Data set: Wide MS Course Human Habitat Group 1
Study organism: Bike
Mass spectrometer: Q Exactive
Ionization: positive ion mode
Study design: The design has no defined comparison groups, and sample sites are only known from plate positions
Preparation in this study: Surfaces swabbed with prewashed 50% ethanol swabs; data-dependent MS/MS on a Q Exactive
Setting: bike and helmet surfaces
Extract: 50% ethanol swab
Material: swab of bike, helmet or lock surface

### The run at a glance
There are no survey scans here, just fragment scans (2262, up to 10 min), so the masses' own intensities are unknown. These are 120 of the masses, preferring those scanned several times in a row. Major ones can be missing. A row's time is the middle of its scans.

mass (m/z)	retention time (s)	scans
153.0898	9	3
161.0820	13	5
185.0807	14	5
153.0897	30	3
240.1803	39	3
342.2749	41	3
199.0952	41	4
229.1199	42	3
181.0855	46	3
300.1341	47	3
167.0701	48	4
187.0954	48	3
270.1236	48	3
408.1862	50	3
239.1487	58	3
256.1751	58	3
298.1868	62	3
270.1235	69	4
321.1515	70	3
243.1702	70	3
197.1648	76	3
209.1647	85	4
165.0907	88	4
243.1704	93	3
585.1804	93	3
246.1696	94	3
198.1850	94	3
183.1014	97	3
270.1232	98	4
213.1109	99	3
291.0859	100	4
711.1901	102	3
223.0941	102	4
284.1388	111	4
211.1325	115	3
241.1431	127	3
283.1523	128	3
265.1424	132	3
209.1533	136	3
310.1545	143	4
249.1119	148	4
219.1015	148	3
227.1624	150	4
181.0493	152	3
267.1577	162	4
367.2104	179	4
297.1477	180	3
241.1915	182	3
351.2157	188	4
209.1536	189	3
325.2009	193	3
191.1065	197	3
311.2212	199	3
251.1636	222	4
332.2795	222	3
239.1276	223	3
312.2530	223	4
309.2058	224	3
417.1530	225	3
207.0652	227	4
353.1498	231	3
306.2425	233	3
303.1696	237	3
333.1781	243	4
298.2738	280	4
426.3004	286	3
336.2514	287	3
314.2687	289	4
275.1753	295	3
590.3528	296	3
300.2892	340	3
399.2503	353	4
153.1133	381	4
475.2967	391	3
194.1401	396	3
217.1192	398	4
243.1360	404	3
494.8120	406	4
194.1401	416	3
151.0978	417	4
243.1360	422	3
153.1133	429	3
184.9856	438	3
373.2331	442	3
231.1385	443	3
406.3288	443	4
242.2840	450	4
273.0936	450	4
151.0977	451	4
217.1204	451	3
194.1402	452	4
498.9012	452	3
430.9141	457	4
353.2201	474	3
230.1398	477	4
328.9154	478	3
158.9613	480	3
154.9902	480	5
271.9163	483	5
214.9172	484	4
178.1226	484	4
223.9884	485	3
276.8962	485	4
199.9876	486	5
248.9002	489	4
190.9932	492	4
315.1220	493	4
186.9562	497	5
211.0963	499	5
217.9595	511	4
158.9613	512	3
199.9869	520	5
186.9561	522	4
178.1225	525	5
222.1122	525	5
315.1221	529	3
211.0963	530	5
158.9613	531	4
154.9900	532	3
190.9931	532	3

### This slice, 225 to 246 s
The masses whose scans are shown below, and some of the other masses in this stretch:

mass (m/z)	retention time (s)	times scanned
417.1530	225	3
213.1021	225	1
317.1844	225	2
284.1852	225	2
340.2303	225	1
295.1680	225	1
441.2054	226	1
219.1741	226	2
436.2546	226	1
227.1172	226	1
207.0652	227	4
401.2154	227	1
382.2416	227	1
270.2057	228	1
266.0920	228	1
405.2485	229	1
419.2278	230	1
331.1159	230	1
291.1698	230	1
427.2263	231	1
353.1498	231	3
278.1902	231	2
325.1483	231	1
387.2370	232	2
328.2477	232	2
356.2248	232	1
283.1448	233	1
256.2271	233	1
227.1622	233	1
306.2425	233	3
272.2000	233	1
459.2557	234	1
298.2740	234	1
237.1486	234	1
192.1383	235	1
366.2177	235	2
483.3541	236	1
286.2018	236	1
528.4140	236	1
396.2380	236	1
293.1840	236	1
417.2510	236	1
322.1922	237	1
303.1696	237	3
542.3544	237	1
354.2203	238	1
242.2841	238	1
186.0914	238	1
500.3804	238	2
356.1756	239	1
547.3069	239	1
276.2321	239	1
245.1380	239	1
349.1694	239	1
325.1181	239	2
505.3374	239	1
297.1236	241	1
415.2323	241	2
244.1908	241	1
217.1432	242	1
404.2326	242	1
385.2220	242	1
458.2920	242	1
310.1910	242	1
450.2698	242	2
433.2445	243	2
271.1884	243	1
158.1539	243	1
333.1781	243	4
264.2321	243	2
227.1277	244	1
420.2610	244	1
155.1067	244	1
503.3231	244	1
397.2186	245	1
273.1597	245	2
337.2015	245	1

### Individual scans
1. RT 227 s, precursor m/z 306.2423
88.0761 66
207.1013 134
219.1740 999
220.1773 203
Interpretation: The ion is C19H32NO2+. Estimated probability 1.00. Likely class: Benzene and substituted derivatives.
Fragment ions: 88.0761 = C4H10NO+; 219.1740 = C15H23O+ loss of C4H9NO

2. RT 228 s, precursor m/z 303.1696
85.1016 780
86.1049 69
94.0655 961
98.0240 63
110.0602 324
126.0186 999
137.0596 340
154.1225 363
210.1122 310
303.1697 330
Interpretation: Best ion formula, uncertain: C17H23N2O3+. Estimated probability 0.65.
Fragment ions: 85.1016 = C6H13+; 94.0655 = C6H8N+; 98.0240 = C4H4NO2+; 110.0602 = C6H8NO+ loss of C11H15NO2; 126.0186 = C5H4NO3+ loss of C12H19N; 137.0596 = C8H9O2+ loss of C9H14N2O; 154.1225 = C9H16NO+ loss of C8H7NO2; 210.1122 = C11H16NO3+ loss of C6H7N; 303.1697 = C17H23N2O3+ (precursor)

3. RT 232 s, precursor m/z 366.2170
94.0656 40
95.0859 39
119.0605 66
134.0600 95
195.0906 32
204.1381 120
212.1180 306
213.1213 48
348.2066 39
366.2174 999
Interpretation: Likely formula C22H27N3O2 ([M+H]+, ion C22H28N3O2+). Estimated probability 0.82.
Fragment ions: 94.0656 = C6H8N+; 95.0859 = C7H11+; 119.0605 = C7H7N2+; 134.0600 = C8H8NO+; 204.1381 = C13H18NO+ loss of C9H10N2O; 212.1180 = C13H14N3+ loss of C9H14O2; 348.2066 = C22H26N3O+ loss of H2O; 366.2174 = C22H28N3O2+ (precursor)

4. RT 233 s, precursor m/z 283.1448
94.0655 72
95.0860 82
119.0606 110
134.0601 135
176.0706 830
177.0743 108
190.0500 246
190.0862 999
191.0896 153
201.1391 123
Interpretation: Low-mass fragments fit 119.0606 C7H7N2+, 95.0860 C7H11+, 94.0655 C6H8N+. Ranked ion formulas (unconfirmed): C17H19N2O2+ 0.15.

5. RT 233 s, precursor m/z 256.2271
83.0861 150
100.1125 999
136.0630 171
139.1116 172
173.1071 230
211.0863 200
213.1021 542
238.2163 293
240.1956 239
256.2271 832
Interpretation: The ion is C15H30NO2+. Estimated probability 0.97.
Fragment ions: 83.0861 = C6H11+ loss of C9H19NO2; 100.1125 = C6H14N+ loss of C9H16O2; 139.1116 = C9H15O+ loss of C6H15NO; 238.2163 = C15H28NO+ loss of H2O; 240.1956 = C14H26NO2+ loss of CH4; 256.2271 = C15H30NO2+ (precursor)

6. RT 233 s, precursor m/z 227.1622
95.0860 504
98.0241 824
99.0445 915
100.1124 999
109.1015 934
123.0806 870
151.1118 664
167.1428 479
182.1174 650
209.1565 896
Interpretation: Low-mass fragments fit 151.1118 C10H15O+.

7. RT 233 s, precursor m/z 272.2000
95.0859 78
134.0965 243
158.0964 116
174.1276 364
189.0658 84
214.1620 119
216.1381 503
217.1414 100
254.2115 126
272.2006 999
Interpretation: Best ion formula, uncertain: C18H26NO+. Estimated probability 0.77.
Fragment ions: 95.0859 = C7H11+ loss of C11H15NO; 134.0965 = C9H12N+ loss of C9H14O; 158.0964 = C11H12N+ loss of C7H14O; 174.1276 = C12H16N+ loss of C6H10O; 216.1381 = C14H18NO+ loss of C4H8; 272.2006 = C18H26NO+ (precursor)

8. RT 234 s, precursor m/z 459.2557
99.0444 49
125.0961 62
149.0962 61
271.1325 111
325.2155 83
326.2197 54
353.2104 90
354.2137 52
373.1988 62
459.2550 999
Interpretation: Low-mass fragments fit 149.0962 C10H13O+, 125.0961 C8H13O+, 99.0444 C5H7O2+. Ranked ion formulas (unconfirmed): C27H39O4S+ 0.34.

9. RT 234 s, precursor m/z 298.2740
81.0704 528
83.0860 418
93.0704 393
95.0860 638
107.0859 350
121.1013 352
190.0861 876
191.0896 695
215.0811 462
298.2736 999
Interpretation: The ion is C18H36NO2+. Estimated probability 1.00.
Fragment ions: 81.0704 = C6H9+; 83.0860 = C6H11+; 93.0704 = C7H9+; 95.0860 = C7H11+; 107.0859 = C8H11+; 121.1013 = C9H13+; 298.2736 = C18H36NO2+ (precursor)

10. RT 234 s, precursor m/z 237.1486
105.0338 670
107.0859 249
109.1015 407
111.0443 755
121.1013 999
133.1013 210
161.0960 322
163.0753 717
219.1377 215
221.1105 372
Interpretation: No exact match. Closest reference: 7-methylidene-10-oxo-4-propan-2-ylundec-5-enoic acid, C=C(C=CC(CCC(=O)O)C(C)C)CCC(C)=O ([M+H]+ 253.1798), shifted by -16.0313 (-CH4). Likely C14H20O3, observed as [M+H]+. The link is tentative.
Fragment ions: 105.0338 = C7H5O+ loss of C7H16O2; 107.0859 = C8H11+ loss of C6H10O3; 109.1015 = C8H13+ loss of C6H8O3; 111.0443 = C6H7O2+ loss of C8H14O; 121.1013 = C9H13+ loss of C5H8O3; 133.1013 = C10H13+ loss of C4H8O3; 161.0960 = C11H13O+ loss of C3H8O2; 163.0753 = C10H11O2+ loss of C4H10O; 219.1377 = C14H19O2+ loss of H2O

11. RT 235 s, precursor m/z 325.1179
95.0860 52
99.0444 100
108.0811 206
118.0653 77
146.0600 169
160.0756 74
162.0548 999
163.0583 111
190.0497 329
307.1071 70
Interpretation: Likely formula C18H16N2O4 ([M+H]+, ion C18H17N2O4+). Estimated probability 0.89.
Fragment ions: 95.0860 = C7H11+; 99.0444 = C5H7O2+; 108.0811 = C7H10N+; 118.0653 = C8H8N+; 146.0600 = C9H8NO+ loss of C9H9NO3; 160.0756 = C10H10NO+ loss of C8H7NO3; 162.0548 = C9H8NO2+ loss of C9H9NO2; 190.0497 = C10H8NO3+ loss of C8H9NO; 307.1071 = C18H15N2O3+ loss of H2O

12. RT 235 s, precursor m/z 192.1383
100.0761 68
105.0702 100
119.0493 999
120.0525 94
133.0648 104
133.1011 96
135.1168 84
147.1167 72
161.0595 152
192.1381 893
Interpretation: The ion is C12H18NO+. Estimated probability 1.00.
Fragment ions: 100.0761 = C5H10NO+ loss of C7H8; 105.0702 = C8H9+ loss of C4H9NO; 119.0493 = C8H7O+ loss of C4H11N; 133.0648 = C9H9O+ loss of C3H9N; 133.1011 = C10H13+ loss of C2H5NO; 135.1168 = C10H15+ loss of C2H3NO; 147.1167 = C11H15+ loss of CH3NO; 192.1381 = C12H18NO+ (precursor)

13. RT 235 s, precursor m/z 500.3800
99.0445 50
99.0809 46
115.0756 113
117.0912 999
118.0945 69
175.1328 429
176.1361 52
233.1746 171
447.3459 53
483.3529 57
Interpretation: [M+NH4]+ of C24H50O9, probably PPG (8), CC(O)COC(C)COC(C)COC(C)COC(C)COC(C)COC(C)COC(C)CO. Estimated probability 0.75.
Fragment ions: 99.0445 = C5H7O2+; 99.0809 = C6H11O+; 115.0756 = C6H11O2+; 117.0912 = C6H13O2+; 175.1328 = C9H19O3+; 233.1746 = C12H25O4+; 483.3529 = C24H51O9+ loss of NH3
Candidates for C24H50O9 [M+NH4]+, with the chance of each: PPG (8), CC(O)COC(C)COC(C)COC(C)COC(C)COC(C)COC(C)COC(C)CO: 75%; OCCCOCCCOCCCOCCCOCCCOCCCOCCCOCCCO: 5%; CC(O)COC(C)COC(C)COC(C)COCC(C)OCC(C)OCC(C)OCC(C)O: 4%; something else: 16%

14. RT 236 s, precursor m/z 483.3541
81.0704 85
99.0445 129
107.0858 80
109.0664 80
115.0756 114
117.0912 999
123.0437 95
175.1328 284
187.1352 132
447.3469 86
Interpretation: Comes out with scan 13, and together they fit one molecule, C24H50O9, as [M+NH4]+ there and [M+H]+ here. Tentatively PPG (8), CC(O)COC(C)COC(C)COC(C)COC(C)COC(C)COC(C)COC(C)CO (C24H50O9, [M+H]+). Estimated probability 0.56. Likely class: Organooxygen compounds. This scan alone may not settle the call.
Fragment ions: 81.0704 = C6H9+; 99.0445 = C5H7O2+; 107.0858 = C8H11+; 115.0756 = C6H11O2+; 117.0912 = C6H13O2+; 123.0437 = C7H7O2+; 175.1328 = C9H19O3+
Candidates for C24H50O9 [M+H]+, with the chance of each: PPG (8), CC(O)COC(C)COC(C)COC(C)COC(C)COC(C)COC(C)COC(C)CO: 56%; OCCCOCCCOCCCOCCCOCCCOCCCOCCCOCCCO: 3%; something else: 41%

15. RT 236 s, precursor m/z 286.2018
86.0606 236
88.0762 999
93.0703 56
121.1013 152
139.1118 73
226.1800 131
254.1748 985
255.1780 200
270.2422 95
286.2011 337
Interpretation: The ion is C15H28NO4+. Estimated probability 0.92.
Fragment ions: 86.0606 = C4H8NO+; 88.0762 = C4H10NO+ loss of C11H18O3; 93.0703 = C7H9+ loss of C8H19NO4; 121.1013 = C9H13+ loss of C6H15NO4; 139.1118 = C9H15O+ loss of C6H13NO3; 226.1800 = C13H24NO2+ loss of C2H4O2; 254.1748 = C14H24NO3+ loss of CH4O; 286.2011 = C15H28NO4+ (precursor)

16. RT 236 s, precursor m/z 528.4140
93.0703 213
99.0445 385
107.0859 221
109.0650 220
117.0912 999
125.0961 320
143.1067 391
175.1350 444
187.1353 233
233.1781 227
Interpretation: Low-mass fragments fit 143.1067 C8H15O2+, 125.0961 C8H13O+, 117.0912 C6H13O2+, 109.0650 C7H9O+, 107.0859 C8H11+, 99.0445 C5H7O2+, 93.0703 C7H9+.

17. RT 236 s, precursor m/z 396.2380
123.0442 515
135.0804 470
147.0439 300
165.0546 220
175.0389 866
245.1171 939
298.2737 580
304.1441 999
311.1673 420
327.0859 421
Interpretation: Best ion formula, uncertain: C21H34NO6+. Estimated probability 0.58.
Fragment ions: 123.0442 = C7H7O2+; 135.0804 = C9H11O+; 147.0439 = C9H7O2+; 165.0546 = C9H9O3+; 175.0389 = C10H7O3+

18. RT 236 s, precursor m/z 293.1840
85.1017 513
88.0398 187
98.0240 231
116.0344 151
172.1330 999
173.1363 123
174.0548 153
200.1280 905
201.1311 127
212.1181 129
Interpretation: Low-mass fragments fit 116.0344 C4H6NO3+, 98.0240 C4H4NO2+, 88.0398 C3H6NO2+, 85.1017 C6H13+.

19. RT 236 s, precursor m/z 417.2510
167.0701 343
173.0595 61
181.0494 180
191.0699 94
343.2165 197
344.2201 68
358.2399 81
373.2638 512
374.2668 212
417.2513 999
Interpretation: Unassigned.

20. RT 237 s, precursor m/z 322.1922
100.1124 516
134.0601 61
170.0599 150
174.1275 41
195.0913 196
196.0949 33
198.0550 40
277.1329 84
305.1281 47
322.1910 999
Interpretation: Low-mass fragments fit 174.1275 C12H16N+, 100.1124 C6H14N+. Ranked ion formulas (unconfirmed): C20H24N3O+ 0.11.

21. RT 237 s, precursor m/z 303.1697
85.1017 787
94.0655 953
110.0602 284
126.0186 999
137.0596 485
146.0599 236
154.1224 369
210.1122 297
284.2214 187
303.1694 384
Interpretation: Best ion formula, uncertain: C17H23N2O3+. Estimated probability 0.65.
Fragment ions: 85.1017 = C6H13+; 94.0655 = C6H8N+; 110.0602 = C6H8NO+ loss of C11H15NO2; 126.0186 = C5H4NO3+ loss of C12H19N; 137.0596 = C8H9O2+ loss of C9H14N2O; 146.0599 = C9H8NO+ loss of C8H15NO2; 154.1224 = C9H16NO+ loss of C8H7NO2; 210.1122 = C11H16NO3+ loss of C6H7N; 303.1694 = C17H23N2O3+ (precursor)

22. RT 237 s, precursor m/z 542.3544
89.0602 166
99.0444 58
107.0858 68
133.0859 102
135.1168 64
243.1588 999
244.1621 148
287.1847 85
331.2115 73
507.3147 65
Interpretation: Likely formula C25H48O11 ([M+NH4]+, ion C25H52NO11+). Estimated probability 0.90.
Fragment ions: 89.0602 = C4H9O2+; 99.0444 = C5H7O2+; 107.0858 = C8H11+; 133.0859 = C6H13O3+; 135.1168 = C10H15+; 243.1588 = C13H23O4+; 287.1847 = C15H27O5+; 507.3147 = C25H47O10+ loss of H2O + NH3
Candidates for C25H48O11 [M+NH4]+, with the chance of each: O=C(O)CCCCCCCCCC(=O)OCCOCCOCCOCCOCCOCCOCCO (in silico): 16%; something else: 84%

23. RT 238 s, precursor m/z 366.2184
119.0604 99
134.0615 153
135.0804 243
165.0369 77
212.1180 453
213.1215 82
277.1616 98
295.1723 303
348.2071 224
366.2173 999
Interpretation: Likely formula C22H27N3O2 ([M+H]+, ion C22H28N3O2+). This scan alone may not settle the call. Estimated probability 0.72.
Fragment ions: 119.0604 = C7H7N2+; 135.0804 = C9H11O+; 212.1180 = C13H14N3+ loss of C9H14O2; 348.2071 = C22H26N3O+ loss of H2O; 366.2173 = C22H28N3O2+ (precursor)

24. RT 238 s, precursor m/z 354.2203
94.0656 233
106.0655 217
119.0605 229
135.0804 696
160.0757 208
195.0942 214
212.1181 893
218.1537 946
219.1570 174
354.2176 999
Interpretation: Low-mass fragments fit 135.0804 C9H11O+, 119.0605 C7H7N2+, 106.0655 C7H8N+, 94.0656 C6H8N+. Ranked ion formulas (unconfirmed): C18H32N3O2S+ 0.15.

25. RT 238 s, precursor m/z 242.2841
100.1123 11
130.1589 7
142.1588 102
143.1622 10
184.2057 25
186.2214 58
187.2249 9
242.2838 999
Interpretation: [M]+, C16H36N, CCCC[N+](CCCC)(CCCC)CCCC, Tetrabutylammonium [level 2].
Fragment ions: 100.1123 = C6H14N+ loss of C10H22; 130.1589 = C8H20N+ loss of C8H16; 142.1588 = C9H20N+ loss of C7H16; 184.2057 = C12H26N+ loss of C4H10; 186.2214 = C12H28N+ loss of C4H8; 242.2838 = C16H36N+ (precursor)

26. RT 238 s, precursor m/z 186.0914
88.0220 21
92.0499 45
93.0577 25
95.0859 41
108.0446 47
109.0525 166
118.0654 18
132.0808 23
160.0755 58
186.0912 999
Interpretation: Likely formula C12H11NO ([M+H]+, ion C12H12NO+). Estimated probability 1.00.
Fragment ions: 92.0499 = C6H6N+ loss of C6H6O; 93.0577 = C6H7N+•; 108.0446 = C6H6NO+ loss of C6H6; 109.0525 = C6H7NO+•; 118.0654 = C8H8N+ loss of C4H4O; 132.0808 = C9H10N+ loss of C3H2O; 160.0755 = C10H10NO+ loss of C2H2; 186.0912 = C12H12NO+ (precursor)
Candidates for C12H11NO [M+H]+, with the chance of each: 4-Hydroxydiphenylamine, Oc1ccc(Nc2ccccc2)cc1: 43%; something else: 57%

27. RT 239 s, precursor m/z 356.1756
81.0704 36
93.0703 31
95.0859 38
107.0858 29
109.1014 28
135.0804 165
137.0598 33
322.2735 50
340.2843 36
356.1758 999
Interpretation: Low-mass fragments fit 135.0804 C9H11O+, 109.1014 C8H13+, 107.0858 C8H11+, 95.0859 C7H11+, 93.0703 C7H9+, 81.0704 C6H9+.

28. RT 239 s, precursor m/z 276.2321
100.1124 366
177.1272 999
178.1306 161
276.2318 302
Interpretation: The ion is C18H30NO+. Estimated probability 0.99.
Fragment ions: 100.1124 = C6H14N+ loss of C12H16O; 177.1272 = C12H17O+ loss of C6H13N; 276.2318 = C18H30NO+ (precursor)

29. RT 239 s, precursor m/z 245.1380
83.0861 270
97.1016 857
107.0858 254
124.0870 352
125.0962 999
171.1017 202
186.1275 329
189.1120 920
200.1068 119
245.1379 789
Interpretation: The ion is C12H21O5+. Estimated probability 0.99.
Fragment ions: 83.0861 = C6H11+ loss of C6H10O5; 97.1016 = C7H13+ loss of C5H8O5; 107.0858 = C8H11+ loss of C4H10O5; 125.0962 = C8H13O+ loss of C4H8O4; 171.1017 = C9H15O3+ loss of C3H6O2; 189.1120 = C9H17O4+ loss of C3H4O; 245.1379 = C12H21O5+ (precursor)

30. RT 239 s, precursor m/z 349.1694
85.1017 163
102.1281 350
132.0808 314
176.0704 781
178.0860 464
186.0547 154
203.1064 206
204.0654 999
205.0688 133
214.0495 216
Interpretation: Low-mass fragments fit 132.0808 C9H10N+, 102.1281 C6H16N+, 85.1017 C6H13+.

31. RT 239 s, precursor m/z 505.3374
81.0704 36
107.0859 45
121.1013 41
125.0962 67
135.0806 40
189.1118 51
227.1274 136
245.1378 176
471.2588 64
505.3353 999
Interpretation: Comes out with scan 13, and together they fit one molecule, C24H50O9, as [M+NH4]+ there and [M+Na]+ here. From this scan alone: Ranked ion formulas (unconfirmed): C26H49O9+ 0.61; C27H45N4O5+ 0.12. Top candidate: [M+H]+ of C26H48O9. Assuming C26H49O9+: fragments: 245.1378 C12H21O5+, 227.1274 C12H19O4+, 189.1118 C9H17O4+, 135.0806 C9H11O+, 125.0962 C8H13O+, 121.1013 C9H13+, 107.0859 C8H11+, 81.0704 C6H9+.

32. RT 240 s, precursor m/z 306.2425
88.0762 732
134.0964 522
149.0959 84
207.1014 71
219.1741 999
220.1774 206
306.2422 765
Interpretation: The ion is C19H32NO2+. Estimated probability 1.00.
Fragment ions: 88.0762 = C4H10NO+; 134.0964 = C9H12N+ loss of C10H20O2; 149.0959 = C10H13O+ loss of C9H19NO; 219.1741 = C15H23O+ loss of C4H9NO; 306.2422 = C19H32NO2+ (precursor)

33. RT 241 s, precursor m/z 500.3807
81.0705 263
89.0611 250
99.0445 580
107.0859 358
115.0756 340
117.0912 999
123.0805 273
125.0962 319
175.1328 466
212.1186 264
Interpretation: Best ion formula, uncertain: C24H54NO9+. Estimated probability 0.78.
Fragment ions: 81.0705 = C6H9+; 99.0445 = C5H7O2+; 107.0859 = C8H11+; 115.0756 = C6H11O2+; 117.0912 = C6H13O2+; 123.0805 = C8H11O+; 125.0962 = C8H13O+; 175.1328 = C9H19O3+; 212.1186 = C15H16O+•

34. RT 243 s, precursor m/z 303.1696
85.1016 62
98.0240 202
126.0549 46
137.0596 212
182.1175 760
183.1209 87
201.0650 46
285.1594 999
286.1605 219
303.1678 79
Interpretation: Best ion formula, uncertain: C17H23N2O3+. Estimated probability 0.60.
Fragment ions: 85.1016 = C6H13+; 98.0240 = C4H4NO2+; 126.0549 = C6H8NO2+ loss of C11H15NO; 137.0596 = C8H9O2+ loss of C9H14N2O; 182.1175 = C10H16NO2+ loss of C7H7NO; 201.0650 = C11H9N2O2+ loss of C6H14O; 285.1594 = C17H21N2O2+ loss of H2O; 303.1678 = C17H23N2O3+ (precursor)

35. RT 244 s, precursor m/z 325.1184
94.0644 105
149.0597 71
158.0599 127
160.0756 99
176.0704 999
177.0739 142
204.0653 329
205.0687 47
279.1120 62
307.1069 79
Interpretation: Likely formula C18H16N2O4 ([M+H]+, ion C18H17N2O4+). Estimated probability 0.83.
Fragment ions: 94.0644 = C6H8N+; 149.0597 = C9H9O2+ loss of C9H8N2O2; 158.0599 = C10H8NO+ loss of C8H9NO3; 160.0756 = C10H10NO+ loss of C8H7NO3; 176.0704 = C10H10NO2+ loss of C8H7NO2; 204.0653 = C11H10NO3+ loss of C7H7NO; 279.1120 = C17H15N2O2+ loss of CH2O2; 307.1069 = C18H15N2O3+ loss of H2O

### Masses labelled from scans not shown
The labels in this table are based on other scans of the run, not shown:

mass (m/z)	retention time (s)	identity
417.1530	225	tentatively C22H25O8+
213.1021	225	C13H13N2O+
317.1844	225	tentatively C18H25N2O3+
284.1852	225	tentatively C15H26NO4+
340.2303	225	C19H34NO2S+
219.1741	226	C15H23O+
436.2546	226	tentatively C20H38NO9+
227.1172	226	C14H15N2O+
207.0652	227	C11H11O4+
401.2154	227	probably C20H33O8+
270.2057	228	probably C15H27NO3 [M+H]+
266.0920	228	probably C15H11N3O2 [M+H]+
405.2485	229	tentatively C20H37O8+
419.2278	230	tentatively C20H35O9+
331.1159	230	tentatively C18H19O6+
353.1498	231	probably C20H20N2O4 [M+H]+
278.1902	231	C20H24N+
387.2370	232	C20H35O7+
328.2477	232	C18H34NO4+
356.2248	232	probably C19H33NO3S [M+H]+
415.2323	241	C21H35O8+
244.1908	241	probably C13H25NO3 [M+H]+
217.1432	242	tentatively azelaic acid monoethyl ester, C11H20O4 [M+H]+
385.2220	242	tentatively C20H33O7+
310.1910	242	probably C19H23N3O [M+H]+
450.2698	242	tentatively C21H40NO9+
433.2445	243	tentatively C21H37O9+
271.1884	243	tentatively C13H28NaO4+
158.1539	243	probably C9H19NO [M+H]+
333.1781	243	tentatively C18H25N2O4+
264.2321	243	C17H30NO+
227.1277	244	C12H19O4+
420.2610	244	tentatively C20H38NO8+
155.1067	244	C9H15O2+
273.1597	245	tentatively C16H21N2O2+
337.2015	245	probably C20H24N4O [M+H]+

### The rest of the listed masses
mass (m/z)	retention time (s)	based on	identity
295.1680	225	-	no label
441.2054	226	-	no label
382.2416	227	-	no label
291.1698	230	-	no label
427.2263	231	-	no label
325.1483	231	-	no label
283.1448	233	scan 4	no label
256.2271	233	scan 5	C15H30NO2+
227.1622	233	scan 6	no label
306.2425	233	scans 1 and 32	C19H32NO2+
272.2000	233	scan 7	tentatively C18H26NO+
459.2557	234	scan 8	no label
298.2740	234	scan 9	C18H36NO2+
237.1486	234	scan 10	probably C14H20O3 [M+H]+
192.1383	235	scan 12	C12H18NO+
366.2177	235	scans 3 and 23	probably C22H27N3O2 [M+H]+
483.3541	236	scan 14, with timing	probably [M+H]+ of the molecule that gives 500.3804 (likely PPG (8)), usually a lab contaminant
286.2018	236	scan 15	C15H28NO4+
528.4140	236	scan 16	no label
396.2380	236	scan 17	tentatively C21H34NO6+
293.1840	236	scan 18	no label
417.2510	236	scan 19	no label
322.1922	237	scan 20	no label
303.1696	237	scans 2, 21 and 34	tentatively C17H23N2O3+
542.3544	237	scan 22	probably C25H48O11 [M+NH4]+
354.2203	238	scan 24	no label
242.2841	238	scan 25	putatively Tetrabutylammonium, C16H36N [M]+, usually a lab contaminant
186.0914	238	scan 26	probably C12H11NO [M+H]+
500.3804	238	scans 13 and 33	likely PPG (8), C24H50O9 [M+NH4]+, usually a lab contaminant
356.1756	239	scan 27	no label
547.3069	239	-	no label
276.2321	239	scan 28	C18H30NO+
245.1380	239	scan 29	C12H21O5+
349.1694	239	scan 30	no label
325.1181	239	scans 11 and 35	probably C18H16N2O4 [M+H]+
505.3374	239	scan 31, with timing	probably [M+Na]+ of the molecule that gives 500.3804 (likely PPG (8)), usually a lab contaminant
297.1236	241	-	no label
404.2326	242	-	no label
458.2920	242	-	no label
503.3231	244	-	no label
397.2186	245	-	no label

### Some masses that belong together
- At 238 s, 3 masses probably come from one molecule, likely PPG (8) (C24H50O9), usually a lab contaminant: 500.3804 [M+NH4]+, 483.3541 [M+H]+ and 505.3374 [M+Na]+.